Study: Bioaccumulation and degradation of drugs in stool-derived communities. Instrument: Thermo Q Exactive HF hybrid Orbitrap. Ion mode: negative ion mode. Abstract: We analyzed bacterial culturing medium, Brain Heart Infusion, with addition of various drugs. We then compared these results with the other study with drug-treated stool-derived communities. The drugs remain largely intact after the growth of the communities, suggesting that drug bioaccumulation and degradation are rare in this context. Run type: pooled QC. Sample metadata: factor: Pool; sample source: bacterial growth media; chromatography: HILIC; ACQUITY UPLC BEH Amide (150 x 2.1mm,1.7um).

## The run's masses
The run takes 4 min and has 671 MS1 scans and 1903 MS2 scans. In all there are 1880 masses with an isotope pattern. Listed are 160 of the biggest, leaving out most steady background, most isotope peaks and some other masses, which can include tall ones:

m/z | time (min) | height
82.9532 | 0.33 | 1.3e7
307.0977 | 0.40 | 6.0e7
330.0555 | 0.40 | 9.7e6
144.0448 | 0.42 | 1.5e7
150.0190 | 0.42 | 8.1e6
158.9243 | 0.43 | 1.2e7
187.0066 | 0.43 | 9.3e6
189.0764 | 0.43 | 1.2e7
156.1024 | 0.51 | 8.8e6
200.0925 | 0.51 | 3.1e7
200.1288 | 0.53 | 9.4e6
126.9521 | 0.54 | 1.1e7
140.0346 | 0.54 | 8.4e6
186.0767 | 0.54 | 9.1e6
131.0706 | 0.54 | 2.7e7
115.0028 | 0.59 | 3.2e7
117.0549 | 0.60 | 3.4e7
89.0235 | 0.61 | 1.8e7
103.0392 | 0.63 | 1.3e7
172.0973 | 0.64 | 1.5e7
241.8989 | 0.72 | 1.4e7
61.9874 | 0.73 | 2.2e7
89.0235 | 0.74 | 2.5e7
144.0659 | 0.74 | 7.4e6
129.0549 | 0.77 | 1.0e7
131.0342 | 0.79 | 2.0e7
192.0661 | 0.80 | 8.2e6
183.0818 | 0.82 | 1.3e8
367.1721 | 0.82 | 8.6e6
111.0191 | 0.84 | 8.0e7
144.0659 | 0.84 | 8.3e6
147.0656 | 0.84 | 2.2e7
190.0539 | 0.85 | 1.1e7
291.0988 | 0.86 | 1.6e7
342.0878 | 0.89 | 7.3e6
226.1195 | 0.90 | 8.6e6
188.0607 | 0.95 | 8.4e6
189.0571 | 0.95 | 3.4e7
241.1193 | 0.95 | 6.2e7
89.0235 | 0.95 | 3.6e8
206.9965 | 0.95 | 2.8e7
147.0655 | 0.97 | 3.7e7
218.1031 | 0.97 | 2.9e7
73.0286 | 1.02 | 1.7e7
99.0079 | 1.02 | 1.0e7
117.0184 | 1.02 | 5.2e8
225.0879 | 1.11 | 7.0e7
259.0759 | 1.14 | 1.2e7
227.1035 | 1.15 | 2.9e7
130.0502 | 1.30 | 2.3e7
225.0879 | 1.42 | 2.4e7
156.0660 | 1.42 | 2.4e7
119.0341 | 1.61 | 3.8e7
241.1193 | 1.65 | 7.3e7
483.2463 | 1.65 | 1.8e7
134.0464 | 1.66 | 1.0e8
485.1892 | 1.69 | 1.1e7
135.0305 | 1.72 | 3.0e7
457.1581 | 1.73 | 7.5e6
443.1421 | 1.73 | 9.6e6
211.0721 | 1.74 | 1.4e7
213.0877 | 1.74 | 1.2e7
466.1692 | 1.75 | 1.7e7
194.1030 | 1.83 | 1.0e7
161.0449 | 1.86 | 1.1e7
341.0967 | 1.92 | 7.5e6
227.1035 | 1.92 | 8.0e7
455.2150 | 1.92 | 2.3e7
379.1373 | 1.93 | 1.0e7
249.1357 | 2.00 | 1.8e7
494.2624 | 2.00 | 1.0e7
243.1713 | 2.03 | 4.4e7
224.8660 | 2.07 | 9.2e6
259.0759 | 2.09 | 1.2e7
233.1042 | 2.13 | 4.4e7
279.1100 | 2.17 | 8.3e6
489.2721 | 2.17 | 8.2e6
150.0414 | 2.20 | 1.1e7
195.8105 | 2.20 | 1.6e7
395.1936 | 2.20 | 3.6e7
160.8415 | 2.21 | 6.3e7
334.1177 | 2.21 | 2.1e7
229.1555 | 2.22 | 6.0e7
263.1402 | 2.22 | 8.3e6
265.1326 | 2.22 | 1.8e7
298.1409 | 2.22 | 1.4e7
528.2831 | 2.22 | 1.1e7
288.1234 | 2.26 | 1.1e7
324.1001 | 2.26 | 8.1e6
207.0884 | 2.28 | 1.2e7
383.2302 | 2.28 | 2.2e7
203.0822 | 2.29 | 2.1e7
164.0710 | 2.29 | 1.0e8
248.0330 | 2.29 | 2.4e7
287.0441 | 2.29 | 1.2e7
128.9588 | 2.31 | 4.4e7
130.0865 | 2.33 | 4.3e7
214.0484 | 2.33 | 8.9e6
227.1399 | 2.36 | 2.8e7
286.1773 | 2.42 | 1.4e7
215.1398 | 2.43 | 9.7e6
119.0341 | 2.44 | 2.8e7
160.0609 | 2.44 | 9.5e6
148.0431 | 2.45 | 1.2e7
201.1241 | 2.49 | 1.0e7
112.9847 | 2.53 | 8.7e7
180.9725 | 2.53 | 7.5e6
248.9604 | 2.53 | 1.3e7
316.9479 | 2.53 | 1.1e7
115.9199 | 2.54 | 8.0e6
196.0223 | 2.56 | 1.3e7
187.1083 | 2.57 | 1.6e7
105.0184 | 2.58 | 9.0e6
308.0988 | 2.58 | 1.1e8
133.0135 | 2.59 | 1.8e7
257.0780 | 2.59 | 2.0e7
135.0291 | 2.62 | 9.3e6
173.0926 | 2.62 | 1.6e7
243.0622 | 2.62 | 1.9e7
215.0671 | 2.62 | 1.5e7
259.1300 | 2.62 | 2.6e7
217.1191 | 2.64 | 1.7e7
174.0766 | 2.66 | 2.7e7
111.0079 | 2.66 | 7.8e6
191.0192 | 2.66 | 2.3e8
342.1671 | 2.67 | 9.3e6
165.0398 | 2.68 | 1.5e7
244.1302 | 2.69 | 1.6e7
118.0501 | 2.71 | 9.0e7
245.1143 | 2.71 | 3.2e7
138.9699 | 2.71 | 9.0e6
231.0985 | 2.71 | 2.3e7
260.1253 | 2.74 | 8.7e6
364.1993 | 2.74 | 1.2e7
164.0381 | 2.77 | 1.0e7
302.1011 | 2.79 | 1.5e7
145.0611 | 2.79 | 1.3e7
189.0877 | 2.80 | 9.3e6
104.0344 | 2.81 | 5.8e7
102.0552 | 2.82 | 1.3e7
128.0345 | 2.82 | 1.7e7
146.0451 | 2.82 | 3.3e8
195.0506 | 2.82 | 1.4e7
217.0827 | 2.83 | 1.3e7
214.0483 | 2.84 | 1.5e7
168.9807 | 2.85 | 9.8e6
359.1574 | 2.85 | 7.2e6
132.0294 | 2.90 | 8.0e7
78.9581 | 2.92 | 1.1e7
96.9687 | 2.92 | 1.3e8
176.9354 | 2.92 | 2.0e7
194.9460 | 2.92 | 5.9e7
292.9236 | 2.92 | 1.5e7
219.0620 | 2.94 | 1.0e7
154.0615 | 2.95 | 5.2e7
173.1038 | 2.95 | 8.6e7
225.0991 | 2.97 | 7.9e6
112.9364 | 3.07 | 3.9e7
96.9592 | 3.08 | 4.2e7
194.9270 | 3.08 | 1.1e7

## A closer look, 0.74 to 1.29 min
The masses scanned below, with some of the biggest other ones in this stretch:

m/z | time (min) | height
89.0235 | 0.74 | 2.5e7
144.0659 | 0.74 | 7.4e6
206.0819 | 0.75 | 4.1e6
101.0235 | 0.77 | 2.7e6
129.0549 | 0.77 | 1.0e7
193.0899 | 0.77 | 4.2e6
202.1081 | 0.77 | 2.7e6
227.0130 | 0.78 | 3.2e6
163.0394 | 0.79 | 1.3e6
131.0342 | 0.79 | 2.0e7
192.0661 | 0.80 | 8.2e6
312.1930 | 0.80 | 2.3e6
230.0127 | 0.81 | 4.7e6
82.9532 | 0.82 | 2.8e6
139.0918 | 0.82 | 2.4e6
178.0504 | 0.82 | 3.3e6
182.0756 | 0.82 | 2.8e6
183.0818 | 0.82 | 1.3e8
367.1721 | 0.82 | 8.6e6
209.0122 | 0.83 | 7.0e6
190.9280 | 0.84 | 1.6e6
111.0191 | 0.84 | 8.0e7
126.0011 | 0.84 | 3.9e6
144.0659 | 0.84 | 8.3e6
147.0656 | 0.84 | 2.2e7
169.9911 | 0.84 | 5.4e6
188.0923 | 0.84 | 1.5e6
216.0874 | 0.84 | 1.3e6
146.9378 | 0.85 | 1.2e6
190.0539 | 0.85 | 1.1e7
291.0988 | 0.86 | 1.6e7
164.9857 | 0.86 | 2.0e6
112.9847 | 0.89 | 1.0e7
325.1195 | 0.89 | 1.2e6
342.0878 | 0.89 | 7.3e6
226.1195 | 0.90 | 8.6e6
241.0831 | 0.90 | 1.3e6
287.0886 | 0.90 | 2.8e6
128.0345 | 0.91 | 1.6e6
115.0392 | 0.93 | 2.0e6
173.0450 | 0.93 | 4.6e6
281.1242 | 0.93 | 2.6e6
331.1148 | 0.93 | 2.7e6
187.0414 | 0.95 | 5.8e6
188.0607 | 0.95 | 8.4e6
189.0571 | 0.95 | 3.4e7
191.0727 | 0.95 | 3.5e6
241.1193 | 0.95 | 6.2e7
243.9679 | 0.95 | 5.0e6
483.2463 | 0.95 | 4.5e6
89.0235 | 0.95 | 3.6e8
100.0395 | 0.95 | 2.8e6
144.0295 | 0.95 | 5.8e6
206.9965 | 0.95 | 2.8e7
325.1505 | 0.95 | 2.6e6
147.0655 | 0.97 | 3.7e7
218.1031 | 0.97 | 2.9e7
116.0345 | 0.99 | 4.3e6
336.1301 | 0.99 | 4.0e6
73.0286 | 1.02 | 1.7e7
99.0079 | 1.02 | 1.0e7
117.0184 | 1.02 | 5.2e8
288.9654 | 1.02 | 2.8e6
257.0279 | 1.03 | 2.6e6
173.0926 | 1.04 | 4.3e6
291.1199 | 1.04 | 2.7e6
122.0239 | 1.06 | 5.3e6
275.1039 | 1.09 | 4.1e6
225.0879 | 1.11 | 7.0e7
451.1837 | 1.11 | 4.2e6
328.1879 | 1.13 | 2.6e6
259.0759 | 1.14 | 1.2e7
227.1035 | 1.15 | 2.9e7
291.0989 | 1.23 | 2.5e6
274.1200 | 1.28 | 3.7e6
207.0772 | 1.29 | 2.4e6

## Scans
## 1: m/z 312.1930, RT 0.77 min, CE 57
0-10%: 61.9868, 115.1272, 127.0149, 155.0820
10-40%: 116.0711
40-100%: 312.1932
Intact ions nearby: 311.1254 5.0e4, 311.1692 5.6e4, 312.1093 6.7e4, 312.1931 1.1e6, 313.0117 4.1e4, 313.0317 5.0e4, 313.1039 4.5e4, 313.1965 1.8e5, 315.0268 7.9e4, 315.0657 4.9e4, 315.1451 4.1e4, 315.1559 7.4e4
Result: Ion formula probably C15H26N3O4-. This scan alone may not settle the call.
Annotated peaks:
  116.0711 C5H10NO2-
  127.0149 C4H3N2O3-
  155.0820 C7H11N2O2-
  312.1932 precursor

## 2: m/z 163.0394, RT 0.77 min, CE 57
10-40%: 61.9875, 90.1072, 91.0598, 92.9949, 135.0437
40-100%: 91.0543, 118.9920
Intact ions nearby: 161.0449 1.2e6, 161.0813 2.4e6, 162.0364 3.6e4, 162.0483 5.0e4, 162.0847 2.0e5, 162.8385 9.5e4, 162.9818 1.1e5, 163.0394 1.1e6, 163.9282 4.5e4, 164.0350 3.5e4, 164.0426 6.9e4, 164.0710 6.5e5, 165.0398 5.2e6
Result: Composition C9H7O3-; not identified further.

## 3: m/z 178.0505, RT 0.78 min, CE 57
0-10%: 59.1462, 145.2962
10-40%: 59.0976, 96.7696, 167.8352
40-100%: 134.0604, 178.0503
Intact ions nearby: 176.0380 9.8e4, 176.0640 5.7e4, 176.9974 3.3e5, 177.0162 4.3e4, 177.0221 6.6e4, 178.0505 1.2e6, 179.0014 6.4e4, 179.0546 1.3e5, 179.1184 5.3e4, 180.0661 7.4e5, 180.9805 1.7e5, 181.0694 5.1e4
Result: Ion C9H8NO3-, likely [M-H]- of C9H9NO3; structure open. This scan alone may not settle the call.
Annotated peaks:
  134.0604 C8H8NO- (CO2 lost)
  178.0503 precursor

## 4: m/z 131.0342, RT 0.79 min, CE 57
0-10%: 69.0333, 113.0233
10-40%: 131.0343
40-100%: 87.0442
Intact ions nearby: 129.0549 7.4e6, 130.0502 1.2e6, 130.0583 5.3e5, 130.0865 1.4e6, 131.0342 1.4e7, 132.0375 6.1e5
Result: [M-H]- of C5H8O4; best candidate, uncertain: Glutaric acid, O=C(O)CCCC(=O)O.
Possible structures for C5H8O4 [M-H]- (probability):
  65% Glutaric acid, O=C(O)CCCC(=O)O
  4% Methylsuccinic acid, CC(CC(=O)O)C(=O)O
  3% 2-hydroxy-2-methyl-3-oxobutanoic acid, CC(=O)C(C)(O)C(=O)O
  28% something else
Annotated peaks:
  69.0333 C4H5O- (CH2O3 lost)
  87.0442 C4H7O2- (CO2 lost)
  113.0233 C5H5O3- (H2O lost)
  131.0343 precursor

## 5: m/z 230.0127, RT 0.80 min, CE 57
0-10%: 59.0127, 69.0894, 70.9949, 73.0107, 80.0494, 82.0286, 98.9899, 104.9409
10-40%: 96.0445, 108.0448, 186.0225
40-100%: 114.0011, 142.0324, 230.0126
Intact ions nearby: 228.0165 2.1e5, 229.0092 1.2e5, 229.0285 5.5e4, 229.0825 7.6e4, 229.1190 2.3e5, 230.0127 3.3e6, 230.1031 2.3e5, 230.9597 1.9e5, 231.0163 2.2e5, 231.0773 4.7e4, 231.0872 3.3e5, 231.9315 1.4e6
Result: [M-H]- of C8H9NO5S; best candidate, uncertain: O=C(O)C1CSC2(C(=O)O)CCC(=O)N12. Class: Carboxylic acids and derivatives.
Possible structures for C8H9NO5S [M-H]- (probability):
  54% O=C(O)C1CSC2(C(=O)O)CCC(=O)N12
  46% something else
Annotated peaks:
  73.0107 C3H5S-
  80.0494 C5H6N-
  82.0286 C4H4NO-
  96.0445 C5H6NO-
  98.9899 C4H3OS-
  108.0448 C6H6NO-
  114.0011 C4H4NOS-
  142.0324 C6H8NOS- (C2O4 lost)
  186.0225 C7H8NO3S- (CO2 lost)
  230.0126 precursor

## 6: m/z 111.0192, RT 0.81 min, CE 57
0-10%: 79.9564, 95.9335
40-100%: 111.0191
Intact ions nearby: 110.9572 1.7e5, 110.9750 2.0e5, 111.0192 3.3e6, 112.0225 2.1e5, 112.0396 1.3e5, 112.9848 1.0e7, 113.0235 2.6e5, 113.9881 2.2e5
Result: Ion formula probably C4H3N2O2-. This scan alone may not settle the call.

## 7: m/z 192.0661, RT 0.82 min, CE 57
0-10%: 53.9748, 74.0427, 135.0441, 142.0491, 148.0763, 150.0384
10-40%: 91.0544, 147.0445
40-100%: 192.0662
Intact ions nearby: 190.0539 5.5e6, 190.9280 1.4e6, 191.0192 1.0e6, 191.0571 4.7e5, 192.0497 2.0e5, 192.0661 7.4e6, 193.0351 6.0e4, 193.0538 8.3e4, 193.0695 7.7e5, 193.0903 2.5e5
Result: Likely N-Formyl-phenylalanine, O=CNC(Cc1ccccc1)C(=O)O (C10H11NO3, [M-H]-).
Possible structures for C10H11NO3 [M-H]- (probability):
  79% N-Formyl-phenylalanine, O=CNC(Cc1ccccc1)C(=O)O
  21% something else
Annotated peaks:
  91.0544 C7H7- from *Cc1ccccc1
  135.0441 C8H7O2- (C2H3NO lost)
  142.0491 C6H8NO3- (C4H2 lost)
  147.0445 C9H7O2- (CH3NO lost)
  148.0763 C9H10NO- (CO2 lost)
  192.0662 precursor

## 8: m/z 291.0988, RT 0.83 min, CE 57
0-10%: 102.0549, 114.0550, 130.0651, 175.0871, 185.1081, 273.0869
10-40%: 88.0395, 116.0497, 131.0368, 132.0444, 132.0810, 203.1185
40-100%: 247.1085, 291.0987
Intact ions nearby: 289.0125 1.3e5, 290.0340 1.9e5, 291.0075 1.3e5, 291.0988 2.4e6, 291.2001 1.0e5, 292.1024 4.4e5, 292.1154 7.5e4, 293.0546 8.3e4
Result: Ion formula probably C14H15N2O5-.
Annotated peaks:
  88.0395 C3H6NO2-
  102.0549 C4H8NO2-
  114.0550 C5H8NO2-
  116.0497 C8H6N-
  130.0651 C9H8N-
  131.0368 C8H5NO-•
  132.0444 C8H6NO-
  132.0810 C9H10N-
  175.0871 C10H11N2O-
  185.1081 C12H13N2-
  203.1185 C12H15N2O- (C2O4 lost)
  247.1085 C13H15N2O3- (CO2 lost)
  273.0869 C14H13N2O4- (H2O lost)
  291.0987 precursor

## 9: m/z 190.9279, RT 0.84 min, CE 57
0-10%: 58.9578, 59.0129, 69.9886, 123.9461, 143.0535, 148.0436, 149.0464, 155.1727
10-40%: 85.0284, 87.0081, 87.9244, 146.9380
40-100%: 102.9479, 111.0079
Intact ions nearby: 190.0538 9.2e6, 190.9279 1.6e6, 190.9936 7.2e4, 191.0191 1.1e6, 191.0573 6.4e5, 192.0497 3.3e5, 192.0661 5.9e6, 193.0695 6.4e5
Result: Reads as inorganic or metal-containing ion. The spectrum may be mixed.

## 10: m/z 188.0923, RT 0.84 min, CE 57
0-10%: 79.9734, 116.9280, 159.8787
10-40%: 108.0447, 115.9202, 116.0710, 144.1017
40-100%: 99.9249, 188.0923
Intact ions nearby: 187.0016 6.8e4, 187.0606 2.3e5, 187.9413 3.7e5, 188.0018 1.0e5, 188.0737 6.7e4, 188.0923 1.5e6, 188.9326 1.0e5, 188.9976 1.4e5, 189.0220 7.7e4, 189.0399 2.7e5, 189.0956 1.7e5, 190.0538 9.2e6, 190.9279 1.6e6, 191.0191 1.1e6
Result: Ion C8H14NO4-, likely [M-H]- of C8H15NO4; structure open.

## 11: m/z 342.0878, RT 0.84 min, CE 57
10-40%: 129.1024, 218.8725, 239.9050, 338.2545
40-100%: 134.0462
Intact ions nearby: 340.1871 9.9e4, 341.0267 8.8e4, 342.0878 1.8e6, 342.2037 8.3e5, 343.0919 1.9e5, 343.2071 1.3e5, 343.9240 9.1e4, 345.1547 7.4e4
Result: Tentatively 5'-methylthioadenosine, CSCC1OC(n2cnc3c(N)ncnc32)C(O)C1O or a related isomer (C11H15N5O3S, [M+HCOO]-).
Possible structures for C11H15N5O3S [M+HCOO]- (probability):
  48% 5'-methylthioadenosine, CSCC1OC(n2cnc3c(N)ncnc32)C(O)C1O
  52% something else
Annotated peaks:
  129.1024 C6H13N2O-

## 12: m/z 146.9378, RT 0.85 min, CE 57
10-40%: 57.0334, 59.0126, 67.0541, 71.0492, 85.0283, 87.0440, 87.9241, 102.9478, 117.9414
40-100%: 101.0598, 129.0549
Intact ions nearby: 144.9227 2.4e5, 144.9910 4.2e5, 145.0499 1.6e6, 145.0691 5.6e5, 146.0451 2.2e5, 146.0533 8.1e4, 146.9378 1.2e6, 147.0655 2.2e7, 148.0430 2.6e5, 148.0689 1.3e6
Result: Reads as inorganic or metal-containing ion. This scan alone may not settle the call. The spectrum may be mixed.

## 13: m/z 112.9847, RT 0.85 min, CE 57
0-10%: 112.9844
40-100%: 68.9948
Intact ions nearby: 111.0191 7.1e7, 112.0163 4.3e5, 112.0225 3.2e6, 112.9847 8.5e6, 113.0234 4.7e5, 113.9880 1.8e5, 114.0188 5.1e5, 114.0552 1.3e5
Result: Likely Trifluoroacetic acid, O=C(O)C(F)(F)F (C2HF3O2, [M-H]-). Class: Carboxylic acids and derivatives. This scan alone may not settle the call.
Possible structures for C2HF3O2 [M-H]- (probability):
  77% Trifluoroacetic acid, O=C(O)C(F)(F)F
  23% something else
Annotated peaks:
  68.9948 CF3- (CO2 lost)
  112.9844 precursor

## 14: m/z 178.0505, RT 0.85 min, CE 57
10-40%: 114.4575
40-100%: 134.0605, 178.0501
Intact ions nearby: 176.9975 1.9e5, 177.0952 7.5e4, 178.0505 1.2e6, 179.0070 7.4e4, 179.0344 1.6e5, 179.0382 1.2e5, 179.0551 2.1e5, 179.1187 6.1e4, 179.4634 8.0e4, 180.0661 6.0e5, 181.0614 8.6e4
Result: Ion C9H8NO3-, likely [M-H]- of C9H9NO3; structure open. This scan alone may not settle the call.
Possible structures for C9H9NO3 [M-H]- (probability):
  32% 4-Acetamidobenzoic acid, CC(=O)Nc1ccc(C(=O)O)cc1
  5% Hippuric acid, O=C(O)CNC(=O)c1ccccc1
  63% something else
Annotated peaks:
  134.0605 C8H8NO- (CO2 lost)
  178.0501 precursor

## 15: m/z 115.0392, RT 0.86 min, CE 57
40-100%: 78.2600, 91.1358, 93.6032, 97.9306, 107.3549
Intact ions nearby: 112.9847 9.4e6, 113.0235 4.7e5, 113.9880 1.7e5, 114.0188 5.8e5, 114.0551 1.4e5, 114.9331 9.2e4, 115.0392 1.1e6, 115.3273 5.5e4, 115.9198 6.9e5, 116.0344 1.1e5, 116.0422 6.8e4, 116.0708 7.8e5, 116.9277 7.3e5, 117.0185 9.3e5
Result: Composition C5H7O3-; not identified further. This scan alone may not settle the call. Some main peaks are unassigned, so the spectrum may be mixed.

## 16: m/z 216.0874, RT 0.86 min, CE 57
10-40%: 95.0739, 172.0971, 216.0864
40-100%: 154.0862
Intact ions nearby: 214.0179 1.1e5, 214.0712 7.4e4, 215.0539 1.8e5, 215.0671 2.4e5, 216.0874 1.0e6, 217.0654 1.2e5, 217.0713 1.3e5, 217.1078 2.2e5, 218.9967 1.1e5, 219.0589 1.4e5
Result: Ion C9H14NO5-, likely [M-H]- of C9H15NO5; structure open.
Possible structures for C9H15NO5 [M-H]- (probability):
  37% 2-(7-hydroxyazepan-2-yl)propanedioic acid, O=C(O)C(C(=O)O)C1CCCCC(O)N1
  9% CJ-15, CC(C)(CO)C(O)C(=O)NC=CC(=O)O
  5% 6-amino-3,3-dimethyl-2-oxoheptanedioic acid, CC(C)(CCC(N)C(=O)O)C(=O)C(=O)O
  49% something else
Annotated peaks:
  154.0862 C8H12NO2- (CH2O3 lost)
  172.0971 C8H14NO3- (CO2 lost)
  216.0864 precursor

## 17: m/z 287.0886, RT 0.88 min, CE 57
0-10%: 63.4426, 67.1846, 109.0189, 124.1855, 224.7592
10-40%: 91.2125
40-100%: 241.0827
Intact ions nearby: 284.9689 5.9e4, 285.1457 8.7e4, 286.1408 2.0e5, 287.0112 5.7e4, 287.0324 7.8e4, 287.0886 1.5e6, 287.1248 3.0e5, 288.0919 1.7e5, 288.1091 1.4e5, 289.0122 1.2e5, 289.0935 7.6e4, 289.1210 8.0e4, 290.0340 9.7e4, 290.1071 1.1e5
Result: Ion formula probably C11H15N2O7-.
Annotated peaks:
  241.0827 C10H13N2O5- (CH2O2 lost)

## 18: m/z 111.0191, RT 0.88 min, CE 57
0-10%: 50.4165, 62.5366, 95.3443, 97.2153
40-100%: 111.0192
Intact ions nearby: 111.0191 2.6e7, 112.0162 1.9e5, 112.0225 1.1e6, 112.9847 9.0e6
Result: Ion formula probably C4H3N2O2-. This scan alone may not settle the call.

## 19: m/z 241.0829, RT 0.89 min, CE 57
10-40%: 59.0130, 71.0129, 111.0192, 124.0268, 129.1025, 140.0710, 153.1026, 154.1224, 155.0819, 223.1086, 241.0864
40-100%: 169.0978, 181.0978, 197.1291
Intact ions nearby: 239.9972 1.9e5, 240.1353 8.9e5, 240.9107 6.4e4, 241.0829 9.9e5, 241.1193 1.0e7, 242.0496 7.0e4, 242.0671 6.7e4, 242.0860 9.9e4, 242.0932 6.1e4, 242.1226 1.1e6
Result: Comes out with scan 17, which has this ion among its fragments, so it may be a piece broken off in the ion source. Without that clue: Not annotated. The spectrum may be mixed.

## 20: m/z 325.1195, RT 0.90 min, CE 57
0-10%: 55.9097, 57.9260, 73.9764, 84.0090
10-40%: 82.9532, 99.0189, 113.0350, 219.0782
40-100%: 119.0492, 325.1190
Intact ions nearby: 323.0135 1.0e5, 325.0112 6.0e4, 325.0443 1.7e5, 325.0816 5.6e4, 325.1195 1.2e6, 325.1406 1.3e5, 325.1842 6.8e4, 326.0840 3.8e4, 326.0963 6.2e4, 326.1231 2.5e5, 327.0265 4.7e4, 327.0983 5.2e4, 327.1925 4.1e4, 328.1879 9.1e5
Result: Likely O=C1NC(Cc2ccc(O)cc2)C(=O)NC1Cc1ccc(O)cc1 or a close isomer (C18H18N2O4, [M-H]-). Class: Carboxylic acids and derivatives.
Annotated peaks:
  84.0090 C3H2NO2-
  99.0189 C3H3N2O2-
  113.0350 C4H5N2O2-
  119.0492 C8H7O-
  325.1190 precursor

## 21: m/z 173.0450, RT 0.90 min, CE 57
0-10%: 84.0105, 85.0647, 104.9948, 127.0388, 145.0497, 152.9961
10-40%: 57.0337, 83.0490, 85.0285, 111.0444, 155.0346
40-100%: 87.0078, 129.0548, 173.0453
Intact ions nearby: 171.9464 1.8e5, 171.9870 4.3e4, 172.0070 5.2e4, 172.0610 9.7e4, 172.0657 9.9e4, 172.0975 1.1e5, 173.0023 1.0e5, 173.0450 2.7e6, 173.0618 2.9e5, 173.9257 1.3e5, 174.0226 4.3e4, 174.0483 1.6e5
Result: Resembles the [M-H]- spectrum of 3-Hydroxyglutaric acid (O=C(O)CC(O)CC(=O)O, m/z 147.0299); the precursor differs by +C2H2. Ion C7H9O5-, neutral C7H10O5. Probably C2H2 more (two carbons and a double bond); the site is not known. The formula is firmer than the structure.
Annotated peaks:
  57.0337 C3H5O-
  83.0490 C5H7O- (C2H2O4 lost)
  85.0285 C4H5O2- (C3H4O3 lost)
  87.0078 C3H3O3- (C4H6O2 lost)
  111.0444 C6H7O2- (CH2O3 lost)
  127.0388 C6H7O3- (CH2O2 lost)
  129.0548 C6H9O3- (CO2 lost)
  155.0346 C7H7O4- (H2O lost)
  173.0453 precursor

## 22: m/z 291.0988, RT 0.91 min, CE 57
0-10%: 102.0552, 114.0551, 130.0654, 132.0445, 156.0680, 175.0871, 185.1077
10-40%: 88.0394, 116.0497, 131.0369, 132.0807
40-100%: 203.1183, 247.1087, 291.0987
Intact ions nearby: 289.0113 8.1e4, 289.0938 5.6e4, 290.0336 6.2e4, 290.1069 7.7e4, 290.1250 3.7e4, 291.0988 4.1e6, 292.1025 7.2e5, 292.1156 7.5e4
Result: Ion formula probably C14H15N2O5-.
Annotated peaks:
  88.0394 C3H6NO2-
  102.0552 C4H8NO2-
  114.0551 C5H8NO2-
  116.0497 C8H6N-
  130.0654 C9H8N-
  131.0369 C8H5NO-•
  132.0445 C8H6NO-
  132.0807 C9H10N-
  175.0871 C10H11N2O-
  185.1077 C12H13N2-
  203.1183 C12H15N2O- (C2O4 lost)
  247.1087 C13H15N2O3- (CO2 lost)
  291.0987 precursor

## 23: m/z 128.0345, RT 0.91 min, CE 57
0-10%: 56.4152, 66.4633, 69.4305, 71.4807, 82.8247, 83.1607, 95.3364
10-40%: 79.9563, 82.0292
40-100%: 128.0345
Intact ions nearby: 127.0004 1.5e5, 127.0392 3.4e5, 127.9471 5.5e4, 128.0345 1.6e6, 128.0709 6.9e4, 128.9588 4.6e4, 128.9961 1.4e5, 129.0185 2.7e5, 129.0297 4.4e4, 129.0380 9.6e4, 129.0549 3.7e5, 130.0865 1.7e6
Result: Ion formula probably C5H6NO3-. This scan alone may not settle the call.

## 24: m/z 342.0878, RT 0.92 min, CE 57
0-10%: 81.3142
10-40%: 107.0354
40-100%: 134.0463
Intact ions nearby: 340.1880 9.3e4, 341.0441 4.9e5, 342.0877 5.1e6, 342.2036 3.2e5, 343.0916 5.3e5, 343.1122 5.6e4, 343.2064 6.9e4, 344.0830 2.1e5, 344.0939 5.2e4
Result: Ion formula probably C12H16N5O5S-.

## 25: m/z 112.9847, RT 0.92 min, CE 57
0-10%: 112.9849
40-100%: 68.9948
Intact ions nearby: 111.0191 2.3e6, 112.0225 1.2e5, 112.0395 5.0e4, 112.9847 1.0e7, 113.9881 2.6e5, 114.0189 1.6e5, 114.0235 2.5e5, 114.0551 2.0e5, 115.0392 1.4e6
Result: Likely Trifluoroacetic acid, O=C(O)C(F)(F)F (C2HF3O2, [M-H]-). Class: Carboxylic acids and derivatives. This scan alone may not settle the call.
Possible structures for C2HF3O2 [M-H]- (probability):
  77% Trifluoroacetic acid, O=C(O)C(F)(F)F
  23% something else
Annotated peaks:
  68.9948 CF3- (CO2 lost)
  112.9849 precursor

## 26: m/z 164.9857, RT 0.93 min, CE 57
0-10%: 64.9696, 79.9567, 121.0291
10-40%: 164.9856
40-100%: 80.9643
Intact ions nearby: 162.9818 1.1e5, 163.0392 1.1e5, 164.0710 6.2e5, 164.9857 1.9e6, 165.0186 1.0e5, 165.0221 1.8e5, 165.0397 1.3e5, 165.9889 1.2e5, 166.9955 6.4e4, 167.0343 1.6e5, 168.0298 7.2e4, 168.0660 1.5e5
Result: Ion C4H5O5S-, likely [M-H]- of C4H6O5S; structure open.
Possible structures for C4H6O5S [M-H]- (probability):
  20% 5-oxooxolane-3-sulfonic acid, O=C1CC(S(=O)(=O)O)CO1
  10% 5-oxooxolane-2-sulfonic acid, O=C1CCC(S(=O)(=O)O)O1
  4% 2-oxooxolane-3-sulfonic acid, O=C1OCCC1S(=O)(=O)O
  66% something else
Annotated peaks:
  80.9643 HO3S- (C4H4O2 lost)
  164.9856 precursor

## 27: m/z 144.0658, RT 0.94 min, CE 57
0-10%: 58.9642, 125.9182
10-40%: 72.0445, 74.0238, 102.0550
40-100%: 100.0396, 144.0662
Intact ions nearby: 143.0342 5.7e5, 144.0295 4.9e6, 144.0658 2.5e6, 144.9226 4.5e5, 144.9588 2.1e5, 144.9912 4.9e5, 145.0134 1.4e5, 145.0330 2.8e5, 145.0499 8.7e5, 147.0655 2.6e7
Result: Ion C6H10NO3-, likely [M-H]- of C6H11NO3; structure open. Class: Carboxylic acids and derivatives.
Annotated peaks:
  72.0445 C3H6NO- (C3H4O2 lost)
  74.0238 C2H4NO2- (C4H6O lost)
  100.0396 C4H6NO2- (C2H4O lost)
  102.0550 C4H8NO2- (C2H2O lost)
  144.0662 precursor

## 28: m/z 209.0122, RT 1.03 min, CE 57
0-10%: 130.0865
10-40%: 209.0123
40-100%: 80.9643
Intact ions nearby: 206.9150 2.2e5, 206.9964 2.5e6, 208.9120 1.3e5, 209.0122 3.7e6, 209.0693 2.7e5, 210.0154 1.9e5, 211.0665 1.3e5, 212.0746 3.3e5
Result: Ion C6H9O6S-, likely [M-H]- of C6H10O6S; structure open.
Annotated peaks:
  80.9643 HO3S-
  209.0123 precursor

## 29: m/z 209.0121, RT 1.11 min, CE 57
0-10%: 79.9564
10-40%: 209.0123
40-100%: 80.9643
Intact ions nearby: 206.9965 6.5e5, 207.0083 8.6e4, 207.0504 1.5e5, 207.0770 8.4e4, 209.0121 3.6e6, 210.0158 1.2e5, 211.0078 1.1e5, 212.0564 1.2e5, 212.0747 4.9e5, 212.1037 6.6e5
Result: Ion C6H9O6S-, likely [M-H]- of C6H10O6S; structure open.
Annotated peaks:
  80.9643 HO3S-
  209.0123 precursor

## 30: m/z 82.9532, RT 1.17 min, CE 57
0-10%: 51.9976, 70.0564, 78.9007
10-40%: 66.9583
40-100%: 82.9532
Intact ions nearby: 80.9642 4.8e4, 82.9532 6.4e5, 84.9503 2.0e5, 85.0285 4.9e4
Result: Reads as inorganic or metal-containing ion.

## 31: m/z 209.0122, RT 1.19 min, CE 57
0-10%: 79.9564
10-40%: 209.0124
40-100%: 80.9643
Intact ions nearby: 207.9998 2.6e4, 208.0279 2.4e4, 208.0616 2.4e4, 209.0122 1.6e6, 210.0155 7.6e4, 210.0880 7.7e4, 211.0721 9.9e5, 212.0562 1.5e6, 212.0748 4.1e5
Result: Ion C6H9O6S-, likely [M-H]- of C6H10O6S; structure open.
Annotated peaks:
  80.9643 HO3S-
  209.0124 precursor

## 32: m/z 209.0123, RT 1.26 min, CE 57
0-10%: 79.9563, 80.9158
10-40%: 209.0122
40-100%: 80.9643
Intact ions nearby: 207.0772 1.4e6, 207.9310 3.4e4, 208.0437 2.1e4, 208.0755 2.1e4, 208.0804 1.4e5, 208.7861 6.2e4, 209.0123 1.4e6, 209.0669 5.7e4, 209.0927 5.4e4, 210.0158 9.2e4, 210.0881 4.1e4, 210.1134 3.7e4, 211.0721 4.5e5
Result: Ion C6H9O6S-, likely [M-H]- of C6H10O6S; structure open.
Possible structures for C6H10O6S [M-H]- (probability):
  8% CCOC(=O)C(=O)CCS(=O)(=O)O (in silico)
  3% 1-methoxy-1,4-dioxopentane-3-sulfonic acid, COC(=O)CC(C(C)=O)S(=O)(=O)O
  89% something else
Annotated peaks:
  80.9643 HO3S-
  209.0122 precursor

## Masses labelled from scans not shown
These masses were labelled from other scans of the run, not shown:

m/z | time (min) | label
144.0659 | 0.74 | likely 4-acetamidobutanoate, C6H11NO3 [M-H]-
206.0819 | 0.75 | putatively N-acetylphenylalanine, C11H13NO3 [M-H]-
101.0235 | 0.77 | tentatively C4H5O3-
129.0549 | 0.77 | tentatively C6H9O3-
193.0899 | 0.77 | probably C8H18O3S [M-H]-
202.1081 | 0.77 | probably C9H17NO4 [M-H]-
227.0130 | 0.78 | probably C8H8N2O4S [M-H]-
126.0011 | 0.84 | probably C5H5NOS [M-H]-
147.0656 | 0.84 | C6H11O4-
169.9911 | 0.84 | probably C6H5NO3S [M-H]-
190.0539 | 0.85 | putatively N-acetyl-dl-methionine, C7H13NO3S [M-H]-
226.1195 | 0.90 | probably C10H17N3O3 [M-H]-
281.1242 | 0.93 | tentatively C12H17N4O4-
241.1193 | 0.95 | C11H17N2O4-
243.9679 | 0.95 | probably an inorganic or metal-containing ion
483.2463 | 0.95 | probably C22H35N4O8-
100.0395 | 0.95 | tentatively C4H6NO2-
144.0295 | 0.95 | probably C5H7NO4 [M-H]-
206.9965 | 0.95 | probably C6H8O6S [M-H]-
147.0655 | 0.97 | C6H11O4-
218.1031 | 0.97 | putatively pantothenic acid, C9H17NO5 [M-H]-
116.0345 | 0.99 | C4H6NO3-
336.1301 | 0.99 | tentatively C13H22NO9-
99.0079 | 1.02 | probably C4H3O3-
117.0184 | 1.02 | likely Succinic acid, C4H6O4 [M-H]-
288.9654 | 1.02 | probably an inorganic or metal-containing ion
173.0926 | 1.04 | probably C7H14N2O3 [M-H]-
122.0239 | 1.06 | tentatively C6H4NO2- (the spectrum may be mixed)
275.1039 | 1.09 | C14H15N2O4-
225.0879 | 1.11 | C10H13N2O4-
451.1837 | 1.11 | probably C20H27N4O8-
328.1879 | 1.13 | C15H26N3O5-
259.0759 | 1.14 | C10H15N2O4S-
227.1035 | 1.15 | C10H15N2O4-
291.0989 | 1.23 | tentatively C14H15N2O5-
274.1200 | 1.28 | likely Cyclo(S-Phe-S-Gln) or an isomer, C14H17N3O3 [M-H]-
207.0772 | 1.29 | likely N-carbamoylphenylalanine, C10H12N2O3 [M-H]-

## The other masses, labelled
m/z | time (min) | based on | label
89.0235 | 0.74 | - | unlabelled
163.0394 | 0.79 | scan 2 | probably C9H7O3-
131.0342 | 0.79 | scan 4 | tentatively Glutaric acid, C5H8O4 [M-H]-
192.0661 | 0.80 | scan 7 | likely N-Formyl-phenylalanine, C10H11NO3 [M-H]-
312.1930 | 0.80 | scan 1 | tentatively C15H26N3O4-
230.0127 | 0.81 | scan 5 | tentatively O=C(O)C1CSC2(C(=O)O)CCC(=O)N12, C8H9NO5S [M-H]-
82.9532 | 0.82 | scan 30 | probably an inorganic or metal-containing ion
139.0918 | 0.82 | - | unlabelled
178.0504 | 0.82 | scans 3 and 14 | probably C9H9NO3 [M-H]-
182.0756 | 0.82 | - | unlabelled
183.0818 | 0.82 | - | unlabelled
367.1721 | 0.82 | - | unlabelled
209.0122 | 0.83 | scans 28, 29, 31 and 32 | probably C6H10O6S [M-H]-
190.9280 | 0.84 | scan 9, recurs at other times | probably an inorganic or metal-containing ion (perhaps background, or a peak's tail)
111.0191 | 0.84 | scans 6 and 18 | tentatively C4H3N2O2-
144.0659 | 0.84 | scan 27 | probably C6H11NO3 [M-H]-
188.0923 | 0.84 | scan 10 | probably C8H15NO4 [M-H]-
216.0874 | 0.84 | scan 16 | probably C9H15NO5 [M-H]-
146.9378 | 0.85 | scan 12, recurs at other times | probably an inorganic or metal-containing ion (perhaps background, or a peak's tail)
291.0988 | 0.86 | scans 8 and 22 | tentatively C14H15N2O5-
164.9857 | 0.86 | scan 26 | probably C4H6O5S [M-H]-
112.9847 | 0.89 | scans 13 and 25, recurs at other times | likely Trifluoroacetic acid, C2HF3O2 [M-H]-, usually a lab contaminant (perhaps background, or a peak's tail)
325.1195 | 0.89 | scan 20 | likely O=C1NC(Cc2ccc(O)cc2)C(=O)NC1Cc1ccc(O)cc1 or an isomer, C18H18N2O4 [M-H]-
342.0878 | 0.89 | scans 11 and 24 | tentatively 5'-methylthioadenosine or an isomer, C11H15N5O3S [M+HCOO]-
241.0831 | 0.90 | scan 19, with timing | probably an in-source fragment of the molecule that gives 287.0886 (tentatively C11H15N2O7-)
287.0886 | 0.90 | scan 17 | tentatively C11H15N2O7-
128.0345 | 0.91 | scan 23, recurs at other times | tentatively C5H6NO3- (perhaps background, or a peak's tail)
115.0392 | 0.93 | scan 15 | probably C5H7O3- (the spectrum may be mixed)
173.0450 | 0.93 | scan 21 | probably C7H10O5 [M-H]-
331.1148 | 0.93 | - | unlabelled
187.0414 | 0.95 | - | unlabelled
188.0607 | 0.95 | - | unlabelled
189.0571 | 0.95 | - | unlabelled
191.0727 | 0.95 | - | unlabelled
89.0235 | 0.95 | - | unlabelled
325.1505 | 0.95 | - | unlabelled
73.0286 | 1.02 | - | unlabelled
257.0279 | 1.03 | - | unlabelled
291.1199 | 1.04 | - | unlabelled